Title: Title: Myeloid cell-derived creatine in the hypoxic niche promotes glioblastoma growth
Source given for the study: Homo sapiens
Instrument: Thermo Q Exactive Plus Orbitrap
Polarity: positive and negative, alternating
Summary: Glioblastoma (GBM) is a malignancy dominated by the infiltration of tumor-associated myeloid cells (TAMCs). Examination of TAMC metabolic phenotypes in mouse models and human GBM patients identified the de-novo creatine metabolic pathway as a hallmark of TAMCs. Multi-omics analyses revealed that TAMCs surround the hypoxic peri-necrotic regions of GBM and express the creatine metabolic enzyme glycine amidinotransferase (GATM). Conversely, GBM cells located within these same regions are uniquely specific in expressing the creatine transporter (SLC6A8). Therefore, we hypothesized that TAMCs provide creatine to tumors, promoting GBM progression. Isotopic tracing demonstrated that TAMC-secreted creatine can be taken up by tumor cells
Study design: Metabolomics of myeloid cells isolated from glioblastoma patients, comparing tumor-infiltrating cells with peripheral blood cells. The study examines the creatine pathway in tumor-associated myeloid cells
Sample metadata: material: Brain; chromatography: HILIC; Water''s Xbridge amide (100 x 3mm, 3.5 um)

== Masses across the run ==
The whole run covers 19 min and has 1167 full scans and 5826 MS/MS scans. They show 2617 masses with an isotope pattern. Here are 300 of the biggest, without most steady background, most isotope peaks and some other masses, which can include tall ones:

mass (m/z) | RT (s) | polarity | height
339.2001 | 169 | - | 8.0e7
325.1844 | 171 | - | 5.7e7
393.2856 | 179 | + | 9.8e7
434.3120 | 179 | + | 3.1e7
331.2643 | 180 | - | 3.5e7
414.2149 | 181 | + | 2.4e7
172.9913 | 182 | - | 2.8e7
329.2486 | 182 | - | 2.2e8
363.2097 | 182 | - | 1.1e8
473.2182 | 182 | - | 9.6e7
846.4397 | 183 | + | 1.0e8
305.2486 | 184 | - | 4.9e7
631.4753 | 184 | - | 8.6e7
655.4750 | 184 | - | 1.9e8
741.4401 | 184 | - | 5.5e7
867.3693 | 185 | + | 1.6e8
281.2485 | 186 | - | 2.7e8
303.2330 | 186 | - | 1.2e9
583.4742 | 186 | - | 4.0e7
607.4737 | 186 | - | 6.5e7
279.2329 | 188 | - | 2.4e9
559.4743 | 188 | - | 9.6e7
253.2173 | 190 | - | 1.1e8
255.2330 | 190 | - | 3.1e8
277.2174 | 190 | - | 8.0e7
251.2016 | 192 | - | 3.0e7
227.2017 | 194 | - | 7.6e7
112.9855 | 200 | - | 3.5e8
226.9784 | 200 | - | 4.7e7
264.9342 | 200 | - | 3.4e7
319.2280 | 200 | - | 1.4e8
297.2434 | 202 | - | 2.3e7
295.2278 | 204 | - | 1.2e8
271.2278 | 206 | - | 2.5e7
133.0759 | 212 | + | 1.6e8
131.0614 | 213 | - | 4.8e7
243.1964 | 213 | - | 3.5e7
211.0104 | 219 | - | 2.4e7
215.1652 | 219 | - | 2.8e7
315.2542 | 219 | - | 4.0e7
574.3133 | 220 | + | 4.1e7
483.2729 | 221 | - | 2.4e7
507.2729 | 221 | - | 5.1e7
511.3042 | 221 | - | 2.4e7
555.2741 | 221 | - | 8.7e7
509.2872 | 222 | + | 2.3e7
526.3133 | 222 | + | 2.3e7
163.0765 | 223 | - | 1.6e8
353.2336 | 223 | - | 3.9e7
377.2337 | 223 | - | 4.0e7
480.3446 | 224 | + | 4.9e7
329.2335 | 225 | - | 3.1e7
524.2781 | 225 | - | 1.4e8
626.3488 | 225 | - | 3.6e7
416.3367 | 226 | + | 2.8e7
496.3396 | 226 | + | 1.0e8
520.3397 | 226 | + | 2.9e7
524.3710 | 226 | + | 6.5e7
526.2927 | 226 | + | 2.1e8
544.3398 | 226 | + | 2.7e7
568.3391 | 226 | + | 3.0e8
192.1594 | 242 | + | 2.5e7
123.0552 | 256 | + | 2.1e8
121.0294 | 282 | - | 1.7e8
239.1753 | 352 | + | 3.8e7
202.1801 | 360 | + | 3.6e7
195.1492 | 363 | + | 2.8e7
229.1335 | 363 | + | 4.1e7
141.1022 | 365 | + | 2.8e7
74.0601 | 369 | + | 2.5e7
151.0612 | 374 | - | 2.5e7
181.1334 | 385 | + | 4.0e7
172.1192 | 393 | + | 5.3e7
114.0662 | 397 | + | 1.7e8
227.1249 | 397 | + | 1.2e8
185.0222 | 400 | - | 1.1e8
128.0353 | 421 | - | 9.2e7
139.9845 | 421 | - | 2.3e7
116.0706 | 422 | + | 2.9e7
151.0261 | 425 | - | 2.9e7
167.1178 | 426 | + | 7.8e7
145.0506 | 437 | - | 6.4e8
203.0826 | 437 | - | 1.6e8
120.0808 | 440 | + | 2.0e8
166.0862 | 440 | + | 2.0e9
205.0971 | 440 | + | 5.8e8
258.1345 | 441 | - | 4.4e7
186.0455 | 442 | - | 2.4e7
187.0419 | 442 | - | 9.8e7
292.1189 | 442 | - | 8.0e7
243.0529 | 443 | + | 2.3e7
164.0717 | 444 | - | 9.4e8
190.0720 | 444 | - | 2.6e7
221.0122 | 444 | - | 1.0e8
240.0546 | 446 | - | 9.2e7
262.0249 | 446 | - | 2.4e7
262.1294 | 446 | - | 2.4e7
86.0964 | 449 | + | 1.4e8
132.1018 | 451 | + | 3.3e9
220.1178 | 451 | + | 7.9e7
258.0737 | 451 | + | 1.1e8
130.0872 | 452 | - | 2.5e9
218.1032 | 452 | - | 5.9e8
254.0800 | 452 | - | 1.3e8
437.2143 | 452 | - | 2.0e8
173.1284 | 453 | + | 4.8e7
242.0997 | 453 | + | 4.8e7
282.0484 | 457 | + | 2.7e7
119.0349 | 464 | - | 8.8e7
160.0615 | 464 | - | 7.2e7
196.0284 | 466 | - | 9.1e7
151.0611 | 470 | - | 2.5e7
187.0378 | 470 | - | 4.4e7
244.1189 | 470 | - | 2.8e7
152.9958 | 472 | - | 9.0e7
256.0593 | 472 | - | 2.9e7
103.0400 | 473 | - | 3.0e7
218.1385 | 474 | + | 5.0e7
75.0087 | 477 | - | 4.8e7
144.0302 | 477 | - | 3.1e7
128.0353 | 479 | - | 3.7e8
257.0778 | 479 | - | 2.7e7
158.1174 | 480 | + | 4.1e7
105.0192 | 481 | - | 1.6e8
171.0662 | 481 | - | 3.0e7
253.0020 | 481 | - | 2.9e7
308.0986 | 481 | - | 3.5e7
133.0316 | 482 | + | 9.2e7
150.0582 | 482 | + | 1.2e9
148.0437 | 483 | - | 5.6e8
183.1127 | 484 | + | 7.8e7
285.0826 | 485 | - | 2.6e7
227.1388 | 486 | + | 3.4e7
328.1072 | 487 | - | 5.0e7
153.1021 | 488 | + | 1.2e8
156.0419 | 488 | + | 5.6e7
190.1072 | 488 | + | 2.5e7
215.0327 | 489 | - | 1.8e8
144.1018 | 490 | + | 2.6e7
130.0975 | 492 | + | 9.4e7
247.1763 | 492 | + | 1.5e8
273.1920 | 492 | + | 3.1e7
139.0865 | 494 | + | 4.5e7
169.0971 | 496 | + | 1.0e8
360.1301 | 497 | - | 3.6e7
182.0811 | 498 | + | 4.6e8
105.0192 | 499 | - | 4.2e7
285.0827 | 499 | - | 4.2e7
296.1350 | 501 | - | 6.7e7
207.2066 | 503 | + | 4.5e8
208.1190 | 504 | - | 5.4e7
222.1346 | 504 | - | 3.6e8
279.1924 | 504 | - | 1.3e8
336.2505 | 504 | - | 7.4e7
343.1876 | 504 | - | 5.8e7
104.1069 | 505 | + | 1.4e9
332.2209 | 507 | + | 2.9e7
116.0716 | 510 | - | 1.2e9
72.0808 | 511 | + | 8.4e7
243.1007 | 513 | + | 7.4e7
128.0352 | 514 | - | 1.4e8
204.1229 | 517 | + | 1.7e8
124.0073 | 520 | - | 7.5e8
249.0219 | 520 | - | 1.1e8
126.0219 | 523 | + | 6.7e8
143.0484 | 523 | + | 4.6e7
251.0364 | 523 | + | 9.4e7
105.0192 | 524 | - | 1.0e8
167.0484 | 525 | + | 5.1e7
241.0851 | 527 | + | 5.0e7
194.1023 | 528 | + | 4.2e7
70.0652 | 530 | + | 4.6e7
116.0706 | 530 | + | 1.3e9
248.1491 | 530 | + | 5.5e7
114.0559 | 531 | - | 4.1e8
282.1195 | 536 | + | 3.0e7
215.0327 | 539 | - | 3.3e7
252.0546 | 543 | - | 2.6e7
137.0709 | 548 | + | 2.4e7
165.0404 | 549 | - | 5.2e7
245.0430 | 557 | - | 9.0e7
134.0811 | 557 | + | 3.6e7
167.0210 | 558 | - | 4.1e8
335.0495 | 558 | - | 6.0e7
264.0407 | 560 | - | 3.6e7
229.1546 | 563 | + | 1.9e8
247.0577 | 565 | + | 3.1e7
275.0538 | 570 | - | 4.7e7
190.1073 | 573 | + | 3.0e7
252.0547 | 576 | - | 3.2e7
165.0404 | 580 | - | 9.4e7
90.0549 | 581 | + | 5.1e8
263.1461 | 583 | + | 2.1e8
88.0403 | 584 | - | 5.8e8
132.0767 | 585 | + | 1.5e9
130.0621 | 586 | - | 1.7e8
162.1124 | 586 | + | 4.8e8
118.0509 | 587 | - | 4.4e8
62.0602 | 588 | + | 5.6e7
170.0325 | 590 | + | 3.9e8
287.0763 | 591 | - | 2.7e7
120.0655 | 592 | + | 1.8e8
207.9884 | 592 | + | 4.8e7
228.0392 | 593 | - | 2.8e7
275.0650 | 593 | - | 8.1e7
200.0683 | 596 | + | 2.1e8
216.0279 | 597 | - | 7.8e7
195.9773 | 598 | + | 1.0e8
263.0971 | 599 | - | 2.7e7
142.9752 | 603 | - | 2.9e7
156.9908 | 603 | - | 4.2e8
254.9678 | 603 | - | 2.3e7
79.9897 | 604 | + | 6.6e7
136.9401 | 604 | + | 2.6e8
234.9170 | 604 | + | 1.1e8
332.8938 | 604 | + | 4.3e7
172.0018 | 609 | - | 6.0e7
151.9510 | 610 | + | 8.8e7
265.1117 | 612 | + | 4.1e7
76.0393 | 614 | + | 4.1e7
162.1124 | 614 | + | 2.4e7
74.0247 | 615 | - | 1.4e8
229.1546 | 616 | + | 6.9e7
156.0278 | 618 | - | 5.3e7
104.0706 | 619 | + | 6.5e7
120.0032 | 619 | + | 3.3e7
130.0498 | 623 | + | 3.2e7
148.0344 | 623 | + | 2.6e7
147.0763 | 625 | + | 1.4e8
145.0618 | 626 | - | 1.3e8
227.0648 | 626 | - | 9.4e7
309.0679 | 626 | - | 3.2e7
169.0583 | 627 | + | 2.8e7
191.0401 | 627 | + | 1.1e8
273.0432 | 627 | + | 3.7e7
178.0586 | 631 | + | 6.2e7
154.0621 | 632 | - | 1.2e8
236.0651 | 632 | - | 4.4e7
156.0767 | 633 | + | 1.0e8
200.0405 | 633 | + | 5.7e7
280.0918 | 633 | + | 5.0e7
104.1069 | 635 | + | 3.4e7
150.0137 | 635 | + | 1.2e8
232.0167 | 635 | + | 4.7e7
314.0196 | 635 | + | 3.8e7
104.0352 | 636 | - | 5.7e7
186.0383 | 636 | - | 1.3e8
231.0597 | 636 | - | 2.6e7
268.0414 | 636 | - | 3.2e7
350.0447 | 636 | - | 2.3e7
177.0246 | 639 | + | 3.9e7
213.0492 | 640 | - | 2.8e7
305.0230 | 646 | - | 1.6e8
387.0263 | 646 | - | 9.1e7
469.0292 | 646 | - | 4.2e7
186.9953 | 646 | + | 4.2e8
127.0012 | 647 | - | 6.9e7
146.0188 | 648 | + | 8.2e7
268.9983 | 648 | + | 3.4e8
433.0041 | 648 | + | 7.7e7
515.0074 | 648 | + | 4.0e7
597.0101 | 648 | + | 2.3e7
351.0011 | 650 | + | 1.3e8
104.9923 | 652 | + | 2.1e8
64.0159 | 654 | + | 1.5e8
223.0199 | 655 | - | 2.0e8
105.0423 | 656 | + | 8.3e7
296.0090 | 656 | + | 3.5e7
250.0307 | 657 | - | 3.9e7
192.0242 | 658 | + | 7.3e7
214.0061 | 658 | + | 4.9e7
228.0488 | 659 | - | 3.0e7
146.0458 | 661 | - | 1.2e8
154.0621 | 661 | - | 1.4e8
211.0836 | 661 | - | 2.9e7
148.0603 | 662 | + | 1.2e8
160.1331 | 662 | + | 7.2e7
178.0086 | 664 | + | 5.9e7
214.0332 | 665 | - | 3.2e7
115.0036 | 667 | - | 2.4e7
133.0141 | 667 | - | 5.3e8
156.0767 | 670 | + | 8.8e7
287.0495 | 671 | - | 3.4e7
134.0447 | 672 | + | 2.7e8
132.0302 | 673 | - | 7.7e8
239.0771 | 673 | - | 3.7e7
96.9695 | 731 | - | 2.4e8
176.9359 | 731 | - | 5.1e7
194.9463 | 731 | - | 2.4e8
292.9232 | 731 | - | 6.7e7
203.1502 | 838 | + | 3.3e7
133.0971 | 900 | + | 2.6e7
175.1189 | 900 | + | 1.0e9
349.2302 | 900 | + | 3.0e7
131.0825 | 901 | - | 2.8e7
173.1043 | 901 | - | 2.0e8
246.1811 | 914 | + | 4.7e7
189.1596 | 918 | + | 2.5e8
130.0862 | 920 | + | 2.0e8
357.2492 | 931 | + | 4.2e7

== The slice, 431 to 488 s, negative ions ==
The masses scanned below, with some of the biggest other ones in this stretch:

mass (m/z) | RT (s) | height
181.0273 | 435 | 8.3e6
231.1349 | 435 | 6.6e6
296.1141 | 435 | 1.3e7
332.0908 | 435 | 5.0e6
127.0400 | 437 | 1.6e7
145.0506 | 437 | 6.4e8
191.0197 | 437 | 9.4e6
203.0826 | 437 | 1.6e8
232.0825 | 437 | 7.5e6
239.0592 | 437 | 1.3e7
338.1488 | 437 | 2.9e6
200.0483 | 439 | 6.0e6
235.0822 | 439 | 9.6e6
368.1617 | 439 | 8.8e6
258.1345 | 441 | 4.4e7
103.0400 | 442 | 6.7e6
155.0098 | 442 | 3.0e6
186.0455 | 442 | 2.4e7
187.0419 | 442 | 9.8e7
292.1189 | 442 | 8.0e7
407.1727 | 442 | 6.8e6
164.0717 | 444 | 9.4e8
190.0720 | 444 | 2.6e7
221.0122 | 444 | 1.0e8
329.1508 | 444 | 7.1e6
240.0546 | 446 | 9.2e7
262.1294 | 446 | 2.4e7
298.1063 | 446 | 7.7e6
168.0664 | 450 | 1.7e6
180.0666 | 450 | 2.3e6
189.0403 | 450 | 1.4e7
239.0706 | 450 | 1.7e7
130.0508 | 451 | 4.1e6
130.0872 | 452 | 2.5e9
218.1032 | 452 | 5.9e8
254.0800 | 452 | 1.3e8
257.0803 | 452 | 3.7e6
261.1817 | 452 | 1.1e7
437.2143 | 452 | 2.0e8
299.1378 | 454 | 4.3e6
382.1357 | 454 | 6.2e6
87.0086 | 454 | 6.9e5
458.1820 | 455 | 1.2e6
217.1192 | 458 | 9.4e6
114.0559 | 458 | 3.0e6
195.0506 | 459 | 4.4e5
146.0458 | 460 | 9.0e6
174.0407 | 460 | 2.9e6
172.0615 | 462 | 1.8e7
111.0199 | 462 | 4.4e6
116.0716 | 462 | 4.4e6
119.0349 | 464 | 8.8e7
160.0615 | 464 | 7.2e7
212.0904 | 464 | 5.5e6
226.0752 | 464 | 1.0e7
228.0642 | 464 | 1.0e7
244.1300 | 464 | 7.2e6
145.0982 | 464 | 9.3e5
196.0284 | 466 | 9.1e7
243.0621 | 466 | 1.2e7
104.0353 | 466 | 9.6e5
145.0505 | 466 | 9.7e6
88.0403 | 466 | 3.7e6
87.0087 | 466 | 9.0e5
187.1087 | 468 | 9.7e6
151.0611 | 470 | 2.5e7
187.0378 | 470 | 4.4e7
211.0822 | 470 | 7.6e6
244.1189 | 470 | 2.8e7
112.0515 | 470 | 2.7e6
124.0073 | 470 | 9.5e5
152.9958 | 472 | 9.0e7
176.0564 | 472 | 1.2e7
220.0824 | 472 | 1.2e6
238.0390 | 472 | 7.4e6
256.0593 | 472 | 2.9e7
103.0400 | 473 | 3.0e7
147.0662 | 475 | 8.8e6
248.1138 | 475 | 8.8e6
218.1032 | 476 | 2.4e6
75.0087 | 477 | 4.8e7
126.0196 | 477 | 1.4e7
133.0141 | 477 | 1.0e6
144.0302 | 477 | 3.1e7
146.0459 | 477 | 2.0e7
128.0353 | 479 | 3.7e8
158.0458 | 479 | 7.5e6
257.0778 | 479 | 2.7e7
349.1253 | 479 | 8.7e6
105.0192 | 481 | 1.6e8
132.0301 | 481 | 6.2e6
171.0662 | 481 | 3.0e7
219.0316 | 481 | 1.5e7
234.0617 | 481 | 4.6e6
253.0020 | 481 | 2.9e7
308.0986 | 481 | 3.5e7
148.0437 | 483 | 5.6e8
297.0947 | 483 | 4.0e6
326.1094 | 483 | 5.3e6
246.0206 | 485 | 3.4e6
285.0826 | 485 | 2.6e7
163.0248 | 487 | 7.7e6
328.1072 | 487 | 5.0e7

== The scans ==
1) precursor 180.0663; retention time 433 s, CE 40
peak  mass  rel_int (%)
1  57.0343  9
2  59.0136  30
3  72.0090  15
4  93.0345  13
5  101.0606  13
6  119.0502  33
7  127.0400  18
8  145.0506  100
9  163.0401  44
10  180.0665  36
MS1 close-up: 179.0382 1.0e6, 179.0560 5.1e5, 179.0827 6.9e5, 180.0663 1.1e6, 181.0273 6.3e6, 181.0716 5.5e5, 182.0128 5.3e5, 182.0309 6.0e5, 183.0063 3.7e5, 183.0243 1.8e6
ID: Precursor loses NH3 to 163.0401. Fragments with one fitting formula: 127.0400 C6H7O3-, 101.0606 C5H9O2-, 93.0345 C6H5O-, 72.0090 C2H2NO2-, 59.0136 C2H3O2-, 57.0343 C3H5O-. Formula: undetermined. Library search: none.

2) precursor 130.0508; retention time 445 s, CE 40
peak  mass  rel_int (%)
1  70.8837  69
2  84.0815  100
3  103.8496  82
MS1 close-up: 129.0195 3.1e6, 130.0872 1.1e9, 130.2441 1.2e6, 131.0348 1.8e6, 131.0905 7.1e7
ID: Ion formula probably C5H8NO3-. The spectrum may be mixed.

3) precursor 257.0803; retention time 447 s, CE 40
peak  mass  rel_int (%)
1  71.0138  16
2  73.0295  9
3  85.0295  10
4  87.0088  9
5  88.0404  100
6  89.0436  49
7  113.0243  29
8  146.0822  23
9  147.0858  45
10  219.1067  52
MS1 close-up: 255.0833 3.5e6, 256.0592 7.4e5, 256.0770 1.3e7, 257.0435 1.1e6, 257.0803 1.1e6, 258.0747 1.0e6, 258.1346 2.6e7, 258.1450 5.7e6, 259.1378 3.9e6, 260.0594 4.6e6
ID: Fragments with one fitting formula: 146.0822 C6H12NO3-, 113.0243 C5H5O3-, 88.0404 C3H6NO2-, 87.0088 C3H3O3-, 85.0295 C4H5O2-, 73.0295 C3H5O2-, 71.0138 C3H3O2-. Formula: undetermined. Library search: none.

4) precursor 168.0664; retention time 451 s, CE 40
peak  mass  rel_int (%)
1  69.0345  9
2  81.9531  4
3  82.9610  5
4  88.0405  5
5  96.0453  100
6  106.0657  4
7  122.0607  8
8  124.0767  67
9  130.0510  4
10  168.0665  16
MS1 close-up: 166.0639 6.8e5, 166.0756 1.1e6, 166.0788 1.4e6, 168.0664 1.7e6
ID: Ion formula C8H10NO3-; adduct and structure open.
Peak assignments:
168.0665 C8H10NO3- precursor
124.0767 C7H10NO- loss of CO2
122.0607 C7H8NO- loss of CH2O2
96.0453 C5H6NO- loss of C3H4O2
88.0405 C3H6NO2- loss of C5H4O
69.0345 C4H5O- loss of C4H5NO2

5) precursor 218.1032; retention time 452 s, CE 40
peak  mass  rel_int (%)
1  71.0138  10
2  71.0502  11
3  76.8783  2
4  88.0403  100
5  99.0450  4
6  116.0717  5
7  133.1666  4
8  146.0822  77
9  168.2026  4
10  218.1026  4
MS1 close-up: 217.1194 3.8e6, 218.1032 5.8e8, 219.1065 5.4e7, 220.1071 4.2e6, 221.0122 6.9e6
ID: Level 2: pantothenic acid | C9H17NO5 | [M-H]- | CC(C)(CO)C(O)C(=O)NCCC(=O)O No standard was run, so an isomer is possible. Belongs to Organic oxygen compounds / Organooxygen compounds.
Peak assignments:
218.1026 C9H16NO5- precursor
146.0822 C6H12NO3- (*NC(=O)C(O)C(C)(C)CO)
116.0717 C5H10NO2- loss of C4H6O3
99.0450 C5H7O2- loss of C4H9NO3
88.0403 C3H6NO2- loss of C6H10O3
71.0502 C4H7O- (*C(C)(C)CO)
71.0138 C3H3O2- loss of C6H13NO3

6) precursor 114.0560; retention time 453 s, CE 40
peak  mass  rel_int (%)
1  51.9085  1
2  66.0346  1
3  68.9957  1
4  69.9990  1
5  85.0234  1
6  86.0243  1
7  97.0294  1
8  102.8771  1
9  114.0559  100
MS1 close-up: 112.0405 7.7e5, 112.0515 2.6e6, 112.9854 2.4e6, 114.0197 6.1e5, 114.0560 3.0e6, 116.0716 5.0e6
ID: Ion C5H8NO2-, likely [M-H]- of C5H9NO2; structure open.

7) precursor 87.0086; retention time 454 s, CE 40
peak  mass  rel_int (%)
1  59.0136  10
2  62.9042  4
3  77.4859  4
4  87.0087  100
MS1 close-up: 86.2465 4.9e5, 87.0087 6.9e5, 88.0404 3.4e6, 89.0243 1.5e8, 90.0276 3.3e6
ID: Ion C3H3O3-, likely [M-H]- of C3H4O3; structure open. A better scan would help confirm this.
Structure candidates for C3H4O3 [M-H]-, most likely first:
Pyruvic acid, CC(=O)C(=O)O: 0.37
3-Oxopropanoic acid, O=CCC(=O)O: 0.08
3-hydroxy-3-methyloxiran-2-one, CC1(O)OC1=O: 0.04
hydroxypyruvaldehyde, O=CC(=O)CO: 0.04
something else: 0.47
Peak assignments:
87.0087 C3H3O3- precursor
59.0136 C2H3O2- loss of CO

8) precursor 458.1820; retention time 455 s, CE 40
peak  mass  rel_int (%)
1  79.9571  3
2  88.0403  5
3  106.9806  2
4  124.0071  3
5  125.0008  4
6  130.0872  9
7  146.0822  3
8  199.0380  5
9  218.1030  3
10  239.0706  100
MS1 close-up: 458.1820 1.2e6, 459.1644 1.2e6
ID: Ion formula probably C24H28NO8-.
Peak assignments:
239.0706 C15H11O3-
130.0872 C6H12NO2-
88.0403 C3H6NO2-

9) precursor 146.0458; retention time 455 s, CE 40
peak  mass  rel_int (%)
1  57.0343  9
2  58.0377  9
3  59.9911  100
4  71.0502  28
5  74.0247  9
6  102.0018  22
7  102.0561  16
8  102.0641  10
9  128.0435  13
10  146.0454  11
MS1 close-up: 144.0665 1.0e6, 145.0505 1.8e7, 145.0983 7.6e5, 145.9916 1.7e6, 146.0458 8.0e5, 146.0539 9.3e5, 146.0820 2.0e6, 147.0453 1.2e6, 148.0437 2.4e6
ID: Ion formula probably C5H8NO4-. May be an in-source fragment. Some main peaks are unassigned, so the spectrum may be mixed. The spectrum may be mixed.

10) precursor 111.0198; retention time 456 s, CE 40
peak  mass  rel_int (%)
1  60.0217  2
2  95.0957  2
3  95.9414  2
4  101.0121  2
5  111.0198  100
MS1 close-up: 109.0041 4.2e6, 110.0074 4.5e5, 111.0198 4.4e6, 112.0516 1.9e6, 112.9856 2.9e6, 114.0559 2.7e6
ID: Ion formula probably C4H3N2O2-.

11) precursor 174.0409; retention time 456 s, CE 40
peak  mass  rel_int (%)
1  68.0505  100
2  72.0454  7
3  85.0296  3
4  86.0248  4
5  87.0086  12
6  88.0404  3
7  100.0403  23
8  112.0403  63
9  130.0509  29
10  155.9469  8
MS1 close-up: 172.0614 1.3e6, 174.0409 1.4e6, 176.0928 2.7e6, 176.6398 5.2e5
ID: Ion formula C6H8NO5-; adduct and structure open. Class: Carboxylic acids and derivatives.
Peak assignments:
130.0509 C5H8NO3- loss of CO2
112.0403 C5H6NO2- loss of CH2O3
100.0403 C4H6NO2- loss of C2H2O3
87.0086 C3H3O3- loss of C3H5NO2
86.0248 C3H4NO2- loss of C3H4O3
72.0454 C3H6NO- loss of C3H2O4
68.0505 C4H6N- loss of C2H2O5

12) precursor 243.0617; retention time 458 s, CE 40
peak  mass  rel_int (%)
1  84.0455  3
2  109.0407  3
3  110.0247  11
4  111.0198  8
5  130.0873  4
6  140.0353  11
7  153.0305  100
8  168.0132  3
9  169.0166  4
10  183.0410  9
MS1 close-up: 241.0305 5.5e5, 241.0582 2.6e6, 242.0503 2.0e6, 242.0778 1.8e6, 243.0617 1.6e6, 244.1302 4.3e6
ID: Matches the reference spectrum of Pseudouridine. Formula C9H12N2O6, ion [M-H]-, structure OCC1OC(c2cnc(O)nc2O)C(O)C1O. Isomers are not excluded. Belongs to Nucleosides, nucleotides, and analogues > Nucleoside and nucleotide analogues.
Peak assignments:
183.0410 C7H7N2O4- loss of C2H4O2
153.0305 C6H5N2O3- loss of C3H6O3
140.0353 C6H6NO3- loss of C3H5NO3
111.0198 C4H3N2O2- (*c1cnc(O)nc1O)
110.0247 C5H4NO2- loss of C4H7NO4

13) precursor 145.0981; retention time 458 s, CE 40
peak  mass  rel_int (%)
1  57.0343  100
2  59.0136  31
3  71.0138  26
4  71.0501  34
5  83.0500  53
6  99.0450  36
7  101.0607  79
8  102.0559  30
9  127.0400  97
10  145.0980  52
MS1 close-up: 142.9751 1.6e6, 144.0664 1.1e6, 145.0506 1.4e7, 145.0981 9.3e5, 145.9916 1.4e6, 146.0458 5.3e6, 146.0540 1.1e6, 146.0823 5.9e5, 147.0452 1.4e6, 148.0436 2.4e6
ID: Ion formula C6H13N2O2-; adduct and structure open.
Peak assignments:
145.0980 C6H13N2O2- precursor
102.0559 C4H8NO2- loss of C2H5N
101.0607 C5H9O2- loss of CH4N2
99.0450 C5H7O2- loss of CH6N2
83.0500 C5H7O- loss of CH6N2O
71.0501 C4H7O- loss of C2H6N2O
71.0138 C3H3O2- loss of C3H10N2
59.0136 C2H3O2- loss of C4H10N2
57.0343 C3H5O- loss of C3H8N2O

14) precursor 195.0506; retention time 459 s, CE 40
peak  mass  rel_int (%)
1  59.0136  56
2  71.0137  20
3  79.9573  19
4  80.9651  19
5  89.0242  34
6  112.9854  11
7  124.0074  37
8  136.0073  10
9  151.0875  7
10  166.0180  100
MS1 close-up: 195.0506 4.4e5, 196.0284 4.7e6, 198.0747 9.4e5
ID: Fragments with one fitting formula: 89.0242 C3H5O3-, 71.0137 C3H3O2-, 59.0136 C2H3O2-. Formula: undetermined. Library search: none.

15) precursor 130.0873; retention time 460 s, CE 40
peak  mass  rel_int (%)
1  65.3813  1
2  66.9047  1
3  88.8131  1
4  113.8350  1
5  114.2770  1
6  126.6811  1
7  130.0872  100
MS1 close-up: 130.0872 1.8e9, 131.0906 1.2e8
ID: Ion formula C6H12NO2-; adduct and structure open. A better scan would help confirm this.

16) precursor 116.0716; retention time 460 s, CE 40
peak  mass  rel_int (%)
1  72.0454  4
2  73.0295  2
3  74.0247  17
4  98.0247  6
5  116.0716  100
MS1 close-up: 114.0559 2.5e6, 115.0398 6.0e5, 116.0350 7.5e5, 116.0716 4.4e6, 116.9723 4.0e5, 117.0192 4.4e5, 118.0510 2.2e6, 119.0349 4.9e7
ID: Ion formula C5H10NO2-; adduct and structure open.
Peak assignments:
116.0716 C5H10NO2- precursor
74.0247 C2H4NO2- loss of C3H6
73.0295 C3H5O2- loss of C2H5N
72.0454 C3H6NO- loss of C2H4O

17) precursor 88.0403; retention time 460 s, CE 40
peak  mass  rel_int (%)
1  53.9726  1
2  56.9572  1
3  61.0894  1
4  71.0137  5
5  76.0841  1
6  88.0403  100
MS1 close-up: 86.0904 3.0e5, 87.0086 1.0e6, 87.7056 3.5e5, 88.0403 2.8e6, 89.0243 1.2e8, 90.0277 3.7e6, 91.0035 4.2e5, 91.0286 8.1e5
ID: Ion C3H6NO2-, likely [M-H]- of C3H7NO2; structure open.
Structure candidates for C3H7NO2 [M-H]-, most likely first:
Alanine, CC(N)C(=O)O: 0.30
Lactamide, CC(O)C(N)=O: 0.04
something else: 0.66
Peak assignments:
88.0403 C3H6NO2- precursor
71.0137 C3H3O2- loss of NH3

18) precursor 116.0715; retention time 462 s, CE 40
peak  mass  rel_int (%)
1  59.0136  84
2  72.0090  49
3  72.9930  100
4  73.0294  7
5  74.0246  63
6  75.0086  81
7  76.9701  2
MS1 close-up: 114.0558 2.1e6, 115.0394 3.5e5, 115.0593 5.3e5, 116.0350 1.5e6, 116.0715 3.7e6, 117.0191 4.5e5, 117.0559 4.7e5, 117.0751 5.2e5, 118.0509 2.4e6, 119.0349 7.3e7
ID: Ion formula probably C5H10NO2-.
Peak assignments:
74.0246 C2H4NO2- loss of C3H6
73.0294 C3H5O2- loss of C2H5N
72.0090 C2H2NO2- loss of C3H8
59.0136 C2H3O2- loss of C3H7N

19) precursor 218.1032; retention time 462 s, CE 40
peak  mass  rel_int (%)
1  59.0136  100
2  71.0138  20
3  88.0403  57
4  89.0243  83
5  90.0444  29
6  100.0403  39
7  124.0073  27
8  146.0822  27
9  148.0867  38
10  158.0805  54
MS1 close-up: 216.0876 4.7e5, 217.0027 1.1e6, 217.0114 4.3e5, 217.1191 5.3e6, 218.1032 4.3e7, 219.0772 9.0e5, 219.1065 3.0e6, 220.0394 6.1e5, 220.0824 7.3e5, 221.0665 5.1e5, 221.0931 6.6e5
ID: Ion formula C9H16NO5-; adduct and structure open.
Peak assignments:
146.0822 C6H12NO3- loss of C3H4O2
100.0403 C4H6NO2- loss of C5H10O3
89.0243 C3H5O3- loss of C6H11NO2
88.0403 C3H6NO2- loss of C6H10O3
71.0138 C3H3O2- loss of C6H13NO3
59.0136 C2H3O2- loss of C7H13NO3

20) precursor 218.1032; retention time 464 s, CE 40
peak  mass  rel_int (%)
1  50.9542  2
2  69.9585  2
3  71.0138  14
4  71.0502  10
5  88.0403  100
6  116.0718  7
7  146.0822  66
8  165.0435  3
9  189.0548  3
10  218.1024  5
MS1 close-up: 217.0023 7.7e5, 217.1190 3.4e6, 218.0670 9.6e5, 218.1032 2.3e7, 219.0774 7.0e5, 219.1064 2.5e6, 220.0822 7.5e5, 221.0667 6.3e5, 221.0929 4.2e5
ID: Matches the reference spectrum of pantothenic acid. Formula C9H17NO5, ion [M-H]-, structure CC(C)(CO)C(O)C(=O)NCCC(=O)O. (Organic oxygen compounds > Organooxygen compounds).
Peak assignments:
218.1024 C9H16NO5- precursor
146.0822 C6H12NO3- (*NC(=O)C(O)C(C)(C)CO)
116.0718 C5H10NO2- loss of C4H6O3
88.0403 C3H6NO2- loss of C6H10O3
71.0502 C4H7O- (*C(C)(C)CO)
71.0138 C3H3O2- loss of C6H13NO3

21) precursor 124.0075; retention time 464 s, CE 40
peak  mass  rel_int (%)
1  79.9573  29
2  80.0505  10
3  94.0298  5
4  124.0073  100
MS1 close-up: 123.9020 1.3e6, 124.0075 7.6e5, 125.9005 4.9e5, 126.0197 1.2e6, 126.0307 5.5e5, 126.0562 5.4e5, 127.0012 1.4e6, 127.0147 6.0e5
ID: [M-H]- of C2H7NO3S; probably Taurine, NCCS(=O)(=O)O or a near isomer. The spectrum may be mixed.
Structure candidates for C2H7NO3S [M-H]-, most likely first:
Taurine, NCCS(=O)(=O)O: 0.43
dimethylsulfamic acid, CN(C)S(=O)(=O)O: 0.04
something else: 0.53

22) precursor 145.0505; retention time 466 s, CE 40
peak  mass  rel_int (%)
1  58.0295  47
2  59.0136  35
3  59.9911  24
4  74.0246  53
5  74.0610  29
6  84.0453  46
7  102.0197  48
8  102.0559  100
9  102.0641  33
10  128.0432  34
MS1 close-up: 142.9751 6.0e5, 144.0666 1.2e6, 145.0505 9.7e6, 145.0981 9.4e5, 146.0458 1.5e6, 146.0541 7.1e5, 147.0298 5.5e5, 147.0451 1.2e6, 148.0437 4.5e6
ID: Ion formula C6H9O4-; adduct and structure open. Some main peaks are unassigned, so the spectrum may be mixed.

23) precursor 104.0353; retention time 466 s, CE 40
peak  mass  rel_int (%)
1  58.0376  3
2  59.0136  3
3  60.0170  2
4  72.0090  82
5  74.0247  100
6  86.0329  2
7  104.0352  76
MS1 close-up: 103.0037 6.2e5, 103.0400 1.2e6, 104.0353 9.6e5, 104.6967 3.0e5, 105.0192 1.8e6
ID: [M-H]- of C3H7NO3; a weak lead is SERINE, NC(CO)C(=O)O or something close to it. Class: Carboxylic acids and derivatives.
Structure candidates for C3H7NO3 [M-H]-, most likely first:
SERINE, NC(CO)C(=O)O: 0.44
something else: 0.56
Peak assignments:
74.0247 C2H4NO2- loss of CH2O
72.0090 C2H2NO2- loss of CH4O

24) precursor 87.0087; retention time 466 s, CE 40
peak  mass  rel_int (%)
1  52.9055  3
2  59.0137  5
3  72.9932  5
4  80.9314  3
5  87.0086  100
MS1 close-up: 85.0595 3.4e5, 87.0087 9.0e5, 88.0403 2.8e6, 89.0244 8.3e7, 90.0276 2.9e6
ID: Ion C3H3O3-, likely [M-H]- of C3H4O3; structure open.
Structure candidates for C3H4O3 [M-H]-, most likely first:
Pyruvic acid, CC(=O)C(=O)O: 0.21
3-Oxopropanoic acid, O=CCC(=O)O: 0.08
3-hydroxy-3-methyloxiran-2-one, CC1(O)OC1=O: 0.04
hydroxypyruvaldehyde, O=CC(=O)CO: 0.04
something else: 0.63
Peak assignments:
87.0086 C3H3O3- precursor
72.9932 C2HO3- loss of CH2
59.0137 C2H3O2- loss of CO

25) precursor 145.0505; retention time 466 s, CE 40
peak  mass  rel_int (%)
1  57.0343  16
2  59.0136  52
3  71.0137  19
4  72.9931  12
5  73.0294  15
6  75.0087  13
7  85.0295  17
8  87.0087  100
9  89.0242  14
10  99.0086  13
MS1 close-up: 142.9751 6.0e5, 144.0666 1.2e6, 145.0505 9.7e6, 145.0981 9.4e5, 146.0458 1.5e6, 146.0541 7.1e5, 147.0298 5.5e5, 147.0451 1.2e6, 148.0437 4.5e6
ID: Ion formula C6H9O4-; adduct and structure open.
Peak assignments:
99.0086 C4H3O3- loss of C2H6O
89.0242 C3H5O3- loss of C3H4O
87.0087 C3H3O3- loss of C3H6O
85.0295 C4H5O2- loss of C2H4O2
75.0087 C2H3O3- loss of C4H6O
73.0294 C3H5O2- loss of C3H4O2
72.9931 C2HO3- loss of C4H8O
71.0137 C3H3O2- loss of C3H6O2
59.0136 C2H3O2- loss of C4H6O2
57.0343 C3H5O- loss of C3H4O3

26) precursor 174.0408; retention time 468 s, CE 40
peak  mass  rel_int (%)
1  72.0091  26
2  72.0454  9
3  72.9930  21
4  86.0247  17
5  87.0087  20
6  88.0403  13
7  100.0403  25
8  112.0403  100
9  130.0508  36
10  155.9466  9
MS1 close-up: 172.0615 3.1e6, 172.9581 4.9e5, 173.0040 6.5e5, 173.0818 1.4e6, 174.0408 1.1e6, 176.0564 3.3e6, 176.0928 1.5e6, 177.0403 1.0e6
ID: Ion formula C6H8NO5-; adduct and structure open.
Peak assignments:
130.0508 C5H8NO3- loss of CO2
112.0403 C5H6NO2- loss of CH2O3
100.0403 C4H6NO2- loss of C2H2O3
88.0403 C3H6NO2- loss of C3H2O3
87.0087 C3H3O3- loss of C3H5NO2
86.0247 C3H4NO2- loss of C3H4O3
72.9930 C2HO3- loss of C4H7NO2
72.0454 C3H6NO- loss of C3H2O4
72.0091 C2H2NO2- loss of C4H6O3

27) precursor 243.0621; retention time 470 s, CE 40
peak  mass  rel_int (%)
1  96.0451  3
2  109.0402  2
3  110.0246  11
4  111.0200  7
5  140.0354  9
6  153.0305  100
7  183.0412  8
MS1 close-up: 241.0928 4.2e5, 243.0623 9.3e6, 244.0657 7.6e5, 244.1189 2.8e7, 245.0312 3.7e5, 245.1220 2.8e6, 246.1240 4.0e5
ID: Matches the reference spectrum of Pseudouridine. Formula C9H12N2O6, ion [M-H]-, structure OCC1OC(c2cnc(O)nc2O)C(O)C1O. Isomers are not excluded. (Nucleosides, nucleotides, and analogues / Nucleoside and nucleotide analogues).
Peak assignments:
183.0412 C7H7N2O4- loss of C2H4O2
153.0305 C6H5N2O3- loss of C3H6O3
140.0354 C6H6NO3- loss of C3H5NO3
111.0200 C4H3N2O2- (*c1cnc(O)nc1O)
110.0246 C5H4NO2- loss of C4H7NO4
96.0451 C5H6NO- loss of C4H5NO5

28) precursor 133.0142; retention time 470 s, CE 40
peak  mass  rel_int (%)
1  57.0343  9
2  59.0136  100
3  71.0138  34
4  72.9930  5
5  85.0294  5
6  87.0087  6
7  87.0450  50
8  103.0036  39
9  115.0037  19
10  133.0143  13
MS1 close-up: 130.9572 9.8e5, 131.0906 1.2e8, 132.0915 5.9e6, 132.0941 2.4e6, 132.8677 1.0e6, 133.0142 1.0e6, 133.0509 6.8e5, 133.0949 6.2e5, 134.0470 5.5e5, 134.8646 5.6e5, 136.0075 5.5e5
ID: Ion formula C4H5O5-; adduct and structure open.
Peak assignments:
133.0143 C4H5O5- precursor
115.0037 C4H3O4- loss of H2O
103.0036 C3H3O4- loss of CH2O
87.0087 C3H3O3- loss of CH2O2
72.9930 C2HO3- loss of C2H4O2
71.0138 C3H3O2- loss of CH2O3
59.0136 C2H3O2- loss of C2H2O3

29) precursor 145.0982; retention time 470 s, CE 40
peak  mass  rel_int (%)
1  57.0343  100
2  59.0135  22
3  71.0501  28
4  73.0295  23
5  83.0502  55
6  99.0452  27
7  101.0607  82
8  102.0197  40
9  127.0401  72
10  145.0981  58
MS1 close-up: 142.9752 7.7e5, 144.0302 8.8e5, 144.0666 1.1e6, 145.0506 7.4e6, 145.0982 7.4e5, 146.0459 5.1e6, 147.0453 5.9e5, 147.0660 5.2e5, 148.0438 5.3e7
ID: Ion formula C6H13N2O2-; adduct and structure open.
Peak assignments:
145.0981 C6H13N2O2- precursor
101.0607 C5H9O2- loss of CH4N2
99.0452 C5H7O2- loss of CH6N2
83.0502 C5H7O- loss of CH6N2O
73.0295 C3H5O2- loss of C3H8N2
71.0501 C4H7O- loss of C2H6N2O
59.0135 C2H3O2- loss of C4H10N2
57.0343 C3H5O- loss of C3H8N2O

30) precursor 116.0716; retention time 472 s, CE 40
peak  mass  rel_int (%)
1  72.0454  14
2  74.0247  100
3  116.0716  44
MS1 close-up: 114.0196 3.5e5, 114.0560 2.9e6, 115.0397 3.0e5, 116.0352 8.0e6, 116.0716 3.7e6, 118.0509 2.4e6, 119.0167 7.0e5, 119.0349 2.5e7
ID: Ion formula C5H10NO2-; adduct and structure open. Class: Carboxylic acids and derivatives. A better scan would help confirm this. The spectrum may be mixed.
Peak assignments:
116.0716 C5H10NO2- precursor
74.0247 C2H4NO2- loss of C3H6
72.0454 C3H6NO- loss of C2H4O

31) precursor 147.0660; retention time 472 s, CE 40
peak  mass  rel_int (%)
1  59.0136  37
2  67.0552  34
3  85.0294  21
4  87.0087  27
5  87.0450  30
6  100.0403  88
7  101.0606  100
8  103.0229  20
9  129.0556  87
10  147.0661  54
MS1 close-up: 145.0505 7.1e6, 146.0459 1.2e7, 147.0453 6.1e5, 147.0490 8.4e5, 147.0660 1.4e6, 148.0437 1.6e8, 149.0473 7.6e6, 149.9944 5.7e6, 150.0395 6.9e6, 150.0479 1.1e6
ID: Ion formula C6H11O4-; adduct and structure open.
Peak assignments:
147.0661 C6H11O4- precursor
129.0556 C6H9O3- loss of H2O
101.0606 C5H9O2- loss of CH2O2
87.0450 C4H7O2- loss of C2H4O2
87.0087 C3H3O3- loss of C3H8O
85.0294 C4H5O2- loss of C2H6O2
67.0552 C5H7- loss of CH4O4
59.0136 C2H3O2- loss of C4H8O2

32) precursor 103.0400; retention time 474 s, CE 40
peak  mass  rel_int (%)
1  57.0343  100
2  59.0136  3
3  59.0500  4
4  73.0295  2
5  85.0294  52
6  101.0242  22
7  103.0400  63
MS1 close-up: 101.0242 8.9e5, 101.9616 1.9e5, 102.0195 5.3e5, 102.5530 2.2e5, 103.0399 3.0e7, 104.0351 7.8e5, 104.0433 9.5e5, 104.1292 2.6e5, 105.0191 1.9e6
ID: Ion formula C4H7O3-; adduct and structure open.
Peak assignments:
103.0400 C4H7O3- precursor
85.0294 C4H5O2- loss of H2O
59.0500 C3H7O- loss of CO2
57.0343 C3H5O- loss of CH2O2

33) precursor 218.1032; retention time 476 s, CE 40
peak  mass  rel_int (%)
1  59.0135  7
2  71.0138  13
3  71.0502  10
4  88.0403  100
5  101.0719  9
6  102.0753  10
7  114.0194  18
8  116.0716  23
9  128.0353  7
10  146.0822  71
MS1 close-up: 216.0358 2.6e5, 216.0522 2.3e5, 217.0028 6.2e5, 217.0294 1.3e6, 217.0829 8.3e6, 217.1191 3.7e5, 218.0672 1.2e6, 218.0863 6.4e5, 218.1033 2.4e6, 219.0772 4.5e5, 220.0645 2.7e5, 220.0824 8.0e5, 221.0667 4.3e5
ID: Tentative: pantothenic acid (C9H17NO5, [M-H]-), OC(C(=O)NCCC(=O)O)C(C)(C)CO, or a close isomer. Belongs to Organooxygen compounds.
Peak assignments:
146.0822 C6H12NO3- loss of C3H4O2
116.0716 C5H10NO2- loss of C4H6O3
88.0403 C3H6NO2- loss of C6H10O3
71.0502 C4H7O- loss of C5H9NO4
71.0138 C3H3O2- loss of C6H13NO3
59.0135 C2H3O2- loss of C7H13NO3

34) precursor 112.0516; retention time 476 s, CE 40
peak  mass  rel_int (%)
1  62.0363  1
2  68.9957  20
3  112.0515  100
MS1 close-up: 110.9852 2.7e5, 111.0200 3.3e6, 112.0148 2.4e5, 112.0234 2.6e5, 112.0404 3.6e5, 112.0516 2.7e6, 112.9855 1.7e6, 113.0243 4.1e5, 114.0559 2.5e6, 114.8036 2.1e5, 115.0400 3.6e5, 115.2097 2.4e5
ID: Ion formula C4H6N3O-; adduct and structure open. A better scan would help confirm this.

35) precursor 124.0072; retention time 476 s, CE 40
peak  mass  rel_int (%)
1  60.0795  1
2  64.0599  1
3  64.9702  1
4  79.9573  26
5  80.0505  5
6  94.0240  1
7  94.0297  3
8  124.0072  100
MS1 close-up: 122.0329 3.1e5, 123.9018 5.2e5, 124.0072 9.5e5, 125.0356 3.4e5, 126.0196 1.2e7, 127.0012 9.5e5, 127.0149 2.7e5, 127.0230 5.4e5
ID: Likely Taurine, NCCS(=O)(=O)O (C2H7NO3S, [M-H]-). A better scan would help confirm this.
Structure candidates for C2H7NO3S [M-H]-, most likely first:
Taurine, NCCS(=O)(=O)O: 0.80
dimethylsulfamic acid, CN(C)S(=O)(=O)O: 0.04
something else: 0.16

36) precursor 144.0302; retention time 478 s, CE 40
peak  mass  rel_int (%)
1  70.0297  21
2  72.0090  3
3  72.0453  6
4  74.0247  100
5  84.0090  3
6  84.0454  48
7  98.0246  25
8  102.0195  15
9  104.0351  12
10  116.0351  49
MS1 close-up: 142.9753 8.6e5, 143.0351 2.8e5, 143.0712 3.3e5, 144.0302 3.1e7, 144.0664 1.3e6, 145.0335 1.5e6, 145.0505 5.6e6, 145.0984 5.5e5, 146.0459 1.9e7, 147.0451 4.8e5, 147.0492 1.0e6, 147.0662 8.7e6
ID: Ion formula C5H6NO4-; adduct and structure open.
Peak assignments:
116.0351 C4H6NO3- loss of CO
102.0195 C3H4NO3- loss of C2H2O
98.0246 C4H4NO2- loss of CH2O2
74.0247 C2H4NO2- loss of C3H2O2
72.0453 C3H6NO- loss of C2O3
70.0297 C3H4NO- loss of C2H2O3

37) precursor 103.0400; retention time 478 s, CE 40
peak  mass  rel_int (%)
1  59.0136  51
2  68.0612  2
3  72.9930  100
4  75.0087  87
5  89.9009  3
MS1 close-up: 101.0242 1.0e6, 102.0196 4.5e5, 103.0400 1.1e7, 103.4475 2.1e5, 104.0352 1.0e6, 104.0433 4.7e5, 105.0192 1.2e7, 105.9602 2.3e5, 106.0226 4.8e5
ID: Ion formula C4H7O3-; adduct and structure open.
Peak assignments:
75.0087 C2H3O3- loss of C2H4
72.9930 C2HO3- loss of C2H6
59.0136 C2H3O2- loss of C2H4O

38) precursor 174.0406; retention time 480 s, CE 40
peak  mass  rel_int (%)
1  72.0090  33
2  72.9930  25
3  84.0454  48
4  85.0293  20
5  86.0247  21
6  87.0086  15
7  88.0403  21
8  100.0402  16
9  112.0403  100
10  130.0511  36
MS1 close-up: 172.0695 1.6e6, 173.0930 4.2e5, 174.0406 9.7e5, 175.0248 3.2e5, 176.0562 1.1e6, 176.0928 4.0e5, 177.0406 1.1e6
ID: Ion formula C6H8NO5-; adduct and structure open.
Peak assignments:
130.0511 C5H8NO3- loss of CO2
112.0403 C5H6NO2- loss of CH2O3
100.0402 C4H6NO2- loss of C2H2O3
88.0403 C3H6NO2- loss of C3H2O3
87.0086 C3H3O3- loss of C3H5NO2
86.0247 C3H4NO2- loss of C3H4O3
85.0293 C4H5O2- loss of C2H3NO3
84.0454 C4H6NO- loss of C2H2O4
72.9930 C2HO3- loss of C4H7NO2
72.0090 C2H2NO2- loss of C4H6O3

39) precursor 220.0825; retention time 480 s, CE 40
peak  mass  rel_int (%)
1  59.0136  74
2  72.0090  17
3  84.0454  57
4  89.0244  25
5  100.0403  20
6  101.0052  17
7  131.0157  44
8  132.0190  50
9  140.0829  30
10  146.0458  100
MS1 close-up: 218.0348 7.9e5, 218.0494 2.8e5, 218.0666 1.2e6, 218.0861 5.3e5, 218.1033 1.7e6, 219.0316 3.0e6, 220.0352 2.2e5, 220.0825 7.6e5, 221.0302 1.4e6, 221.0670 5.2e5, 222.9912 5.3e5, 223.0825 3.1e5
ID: Ion formula probably C8H14NO6-.
Peak assignments:
146.0458 C5H8NO4- loss of C3H6O2
100.0403 C4H6NO2- loss of C4H8O4
89.0244 C3H5O3- loss of C5H9NO3
84.0454 C4H6NO- loss of C4H8O5
72.0090 C2H2NO2- loss of C6H12O4
59.0136 C2H3O2- loss of C6H11NO4

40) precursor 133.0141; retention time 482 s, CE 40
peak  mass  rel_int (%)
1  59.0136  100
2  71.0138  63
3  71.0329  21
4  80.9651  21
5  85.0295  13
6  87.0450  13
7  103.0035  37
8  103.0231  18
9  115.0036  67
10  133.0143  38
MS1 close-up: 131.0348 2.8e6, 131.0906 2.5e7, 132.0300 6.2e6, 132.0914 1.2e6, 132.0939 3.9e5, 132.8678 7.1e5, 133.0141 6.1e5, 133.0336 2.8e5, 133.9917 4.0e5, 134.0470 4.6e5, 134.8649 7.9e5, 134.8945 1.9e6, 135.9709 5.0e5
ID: Ion formula C4H5O5-; adduct and structure open.
Peak assignments:
133.0143 C4H5O5- precursor
115.0036 C4H3O4- loss of H2O
103.0035 C3H3O4- loss of CH2O
71.0138 C3H3O2- loss of CH2O3
59.0136 C2H3O2- loss of C2H2O3

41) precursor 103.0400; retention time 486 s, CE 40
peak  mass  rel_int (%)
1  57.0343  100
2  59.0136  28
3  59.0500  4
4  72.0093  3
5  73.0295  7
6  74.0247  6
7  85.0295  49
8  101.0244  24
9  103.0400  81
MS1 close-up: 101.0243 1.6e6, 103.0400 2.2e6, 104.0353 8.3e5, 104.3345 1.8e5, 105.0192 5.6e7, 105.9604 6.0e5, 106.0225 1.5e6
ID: Ion formula C4H7O3-; adduct and structure open.
Peak assignments:
103.0400 C4H7O3- precursor
85.0295 C4H5O2- loss of H2O
73.0295 C3H5O2- loss of CH2O
59.0136 C2H3O2- loss of C2H4O
57.0343 C3H5O- loss of CH2O2

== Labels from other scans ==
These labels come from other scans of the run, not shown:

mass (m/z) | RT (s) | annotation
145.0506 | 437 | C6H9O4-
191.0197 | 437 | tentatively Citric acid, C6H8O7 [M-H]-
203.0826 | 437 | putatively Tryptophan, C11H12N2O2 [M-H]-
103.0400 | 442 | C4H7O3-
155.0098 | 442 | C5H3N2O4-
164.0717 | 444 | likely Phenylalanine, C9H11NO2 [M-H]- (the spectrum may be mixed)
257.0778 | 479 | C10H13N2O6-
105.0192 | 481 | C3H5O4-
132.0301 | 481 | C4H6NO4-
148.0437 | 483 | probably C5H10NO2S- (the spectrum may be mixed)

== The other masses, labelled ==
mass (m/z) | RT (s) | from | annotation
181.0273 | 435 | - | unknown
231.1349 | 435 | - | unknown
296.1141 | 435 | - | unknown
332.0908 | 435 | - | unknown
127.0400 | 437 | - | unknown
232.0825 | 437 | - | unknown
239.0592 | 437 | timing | probably [M+Cl]- of the molecule that gives 203.0826 (putatively Tryptophan)
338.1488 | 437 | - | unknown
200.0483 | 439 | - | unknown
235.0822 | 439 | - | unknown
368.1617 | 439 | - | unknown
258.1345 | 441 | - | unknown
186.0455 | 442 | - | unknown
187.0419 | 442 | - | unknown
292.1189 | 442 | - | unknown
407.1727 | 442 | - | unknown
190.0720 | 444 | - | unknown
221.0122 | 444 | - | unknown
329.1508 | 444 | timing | probably [2M-H]- of the molecule that gives 164.0717 (likely Phenylalanine)
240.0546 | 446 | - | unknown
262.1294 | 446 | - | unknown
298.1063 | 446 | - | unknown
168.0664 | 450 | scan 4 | C8H10NO3-
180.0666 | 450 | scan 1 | unknown
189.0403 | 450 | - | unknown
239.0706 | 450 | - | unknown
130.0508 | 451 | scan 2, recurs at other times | tentatively C5H8NO3- (the spectrum may be mixed) (perhaps background, or a peak's tail)
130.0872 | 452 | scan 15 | probably C6H12NO2-
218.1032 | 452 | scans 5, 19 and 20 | putatively pantothenic acid, C9H17NO5 [M-H]-
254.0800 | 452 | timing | probably [M+Cl]- of the molecule that gives 218.1032 (putatively pantothenic acid)
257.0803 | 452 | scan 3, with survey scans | probably an isotope peak of 254.0800
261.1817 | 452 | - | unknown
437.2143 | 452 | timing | probably [2M-H]- of the molecule that gives 218.1032 (putatively pantothenic acid)
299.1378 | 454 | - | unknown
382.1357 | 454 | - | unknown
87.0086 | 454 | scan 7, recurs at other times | probably C3H4O3 [M-H]- (perhaps background, or a peak's tail)
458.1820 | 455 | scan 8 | tentatively C24H28NO8-
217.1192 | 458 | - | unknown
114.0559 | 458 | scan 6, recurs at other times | probably C5H9NO2 [M-H]- (perhaps background, or a peak's tail)
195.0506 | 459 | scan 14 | unknown
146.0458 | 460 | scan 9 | tentatively C5H8NO4- (the spectrum may be mixed)
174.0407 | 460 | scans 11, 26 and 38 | C6H8NO5-
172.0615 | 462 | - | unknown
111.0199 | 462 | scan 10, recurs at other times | tentatively C4H3N2O2- (perhaps background, or a peak's tail)
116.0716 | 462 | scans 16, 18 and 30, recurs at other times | C5H10NO2- (perhaps background, or a peak's tail)
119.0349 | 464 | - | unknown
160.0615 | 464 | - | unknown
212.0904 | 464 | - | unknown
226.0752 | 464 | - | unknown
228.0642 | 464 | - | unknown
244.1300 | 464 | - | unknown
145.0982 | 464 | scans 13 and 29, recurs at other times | C6H13N2O2- (perhaps background, or a peak's tail)
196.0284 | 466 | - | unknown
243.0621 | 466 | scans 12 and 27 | putatively Pseudouridine, C9H12N2O6 [M-H]-
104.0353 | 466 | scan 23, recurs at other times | tentatively SERINE or an isomer, C3H7NO3 [M-H]- (perhaps background, or a peak's tail)
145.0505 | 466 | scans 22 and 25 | probably C6H9O4- (the spectrum may be mixed)
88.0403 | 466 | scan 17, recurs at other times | probably C3H7NO2 [M-H]- (perhaps background, or a peak's tail)
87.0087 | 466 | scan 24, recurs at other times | probably C3H4O3 [M-H]- (perhaps background, or a peak's tail)
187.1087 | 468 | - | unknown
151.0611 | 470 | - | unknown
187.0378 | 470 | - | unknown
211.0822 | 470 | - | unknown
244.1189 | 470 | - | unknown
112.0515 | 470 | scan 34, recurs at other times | probably C4H6N3O- (perhaps background, or a peak's tail)
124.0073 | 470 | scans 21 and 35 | likely Taurine or an isomer, C2H7NO3S [M-H]- (the spectrum may be mixed)
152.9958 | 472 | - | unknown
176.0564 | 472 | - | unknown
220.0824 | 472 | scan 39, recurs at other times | tentatively C8H14NO6- (perhaps background, or a peak's tail)
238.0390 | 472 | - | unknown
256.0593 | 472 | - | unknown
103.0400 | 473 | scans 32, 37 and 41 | C4H7O3-
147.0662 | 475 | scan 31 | C6H11O4-
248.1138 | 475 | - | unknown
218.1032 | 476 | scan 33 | tentatively pantothenic acid or an isomer, C9H17NO5 [M-H]-
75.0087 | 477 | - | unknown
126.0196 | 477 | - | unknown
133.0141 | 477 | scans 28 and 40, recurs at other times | C4H5O5- (perhaps background, or a peak's tail)
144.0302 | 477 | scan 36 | C5H6NO4-
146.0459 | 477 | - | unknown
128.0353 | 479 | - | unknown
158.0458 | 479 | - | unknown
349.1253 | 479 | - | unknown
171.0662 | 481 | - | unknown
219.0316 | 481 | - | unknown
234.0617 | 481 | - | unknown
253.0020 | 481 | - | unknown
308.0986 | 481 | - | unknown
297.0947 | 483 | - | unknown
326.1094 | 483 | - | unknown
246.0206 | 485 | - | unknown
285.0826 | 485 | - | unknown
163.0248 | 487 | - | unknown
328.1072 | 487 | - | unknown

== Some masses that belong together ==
- At 437 s, 2 masses probably come from one molecule, putatively Tryptophan (C11H12N2O2): 203.0826 [M-H]- and 239.0592 [M+Cl]-.
- At 444 s, 2 masses probably come from one molecule, likely Phenylalanine (C9H11NO2): 164.0717 [M-H]- and 329.1508 [2M-H]-.
- At 452 s, 3 masses probably come from one molecule, putatively pantothenic acid (C9H17NO5): 218.1032 [M-H]-, 254.0800 [M+Cl]- and 437.2143 [2M-H]-.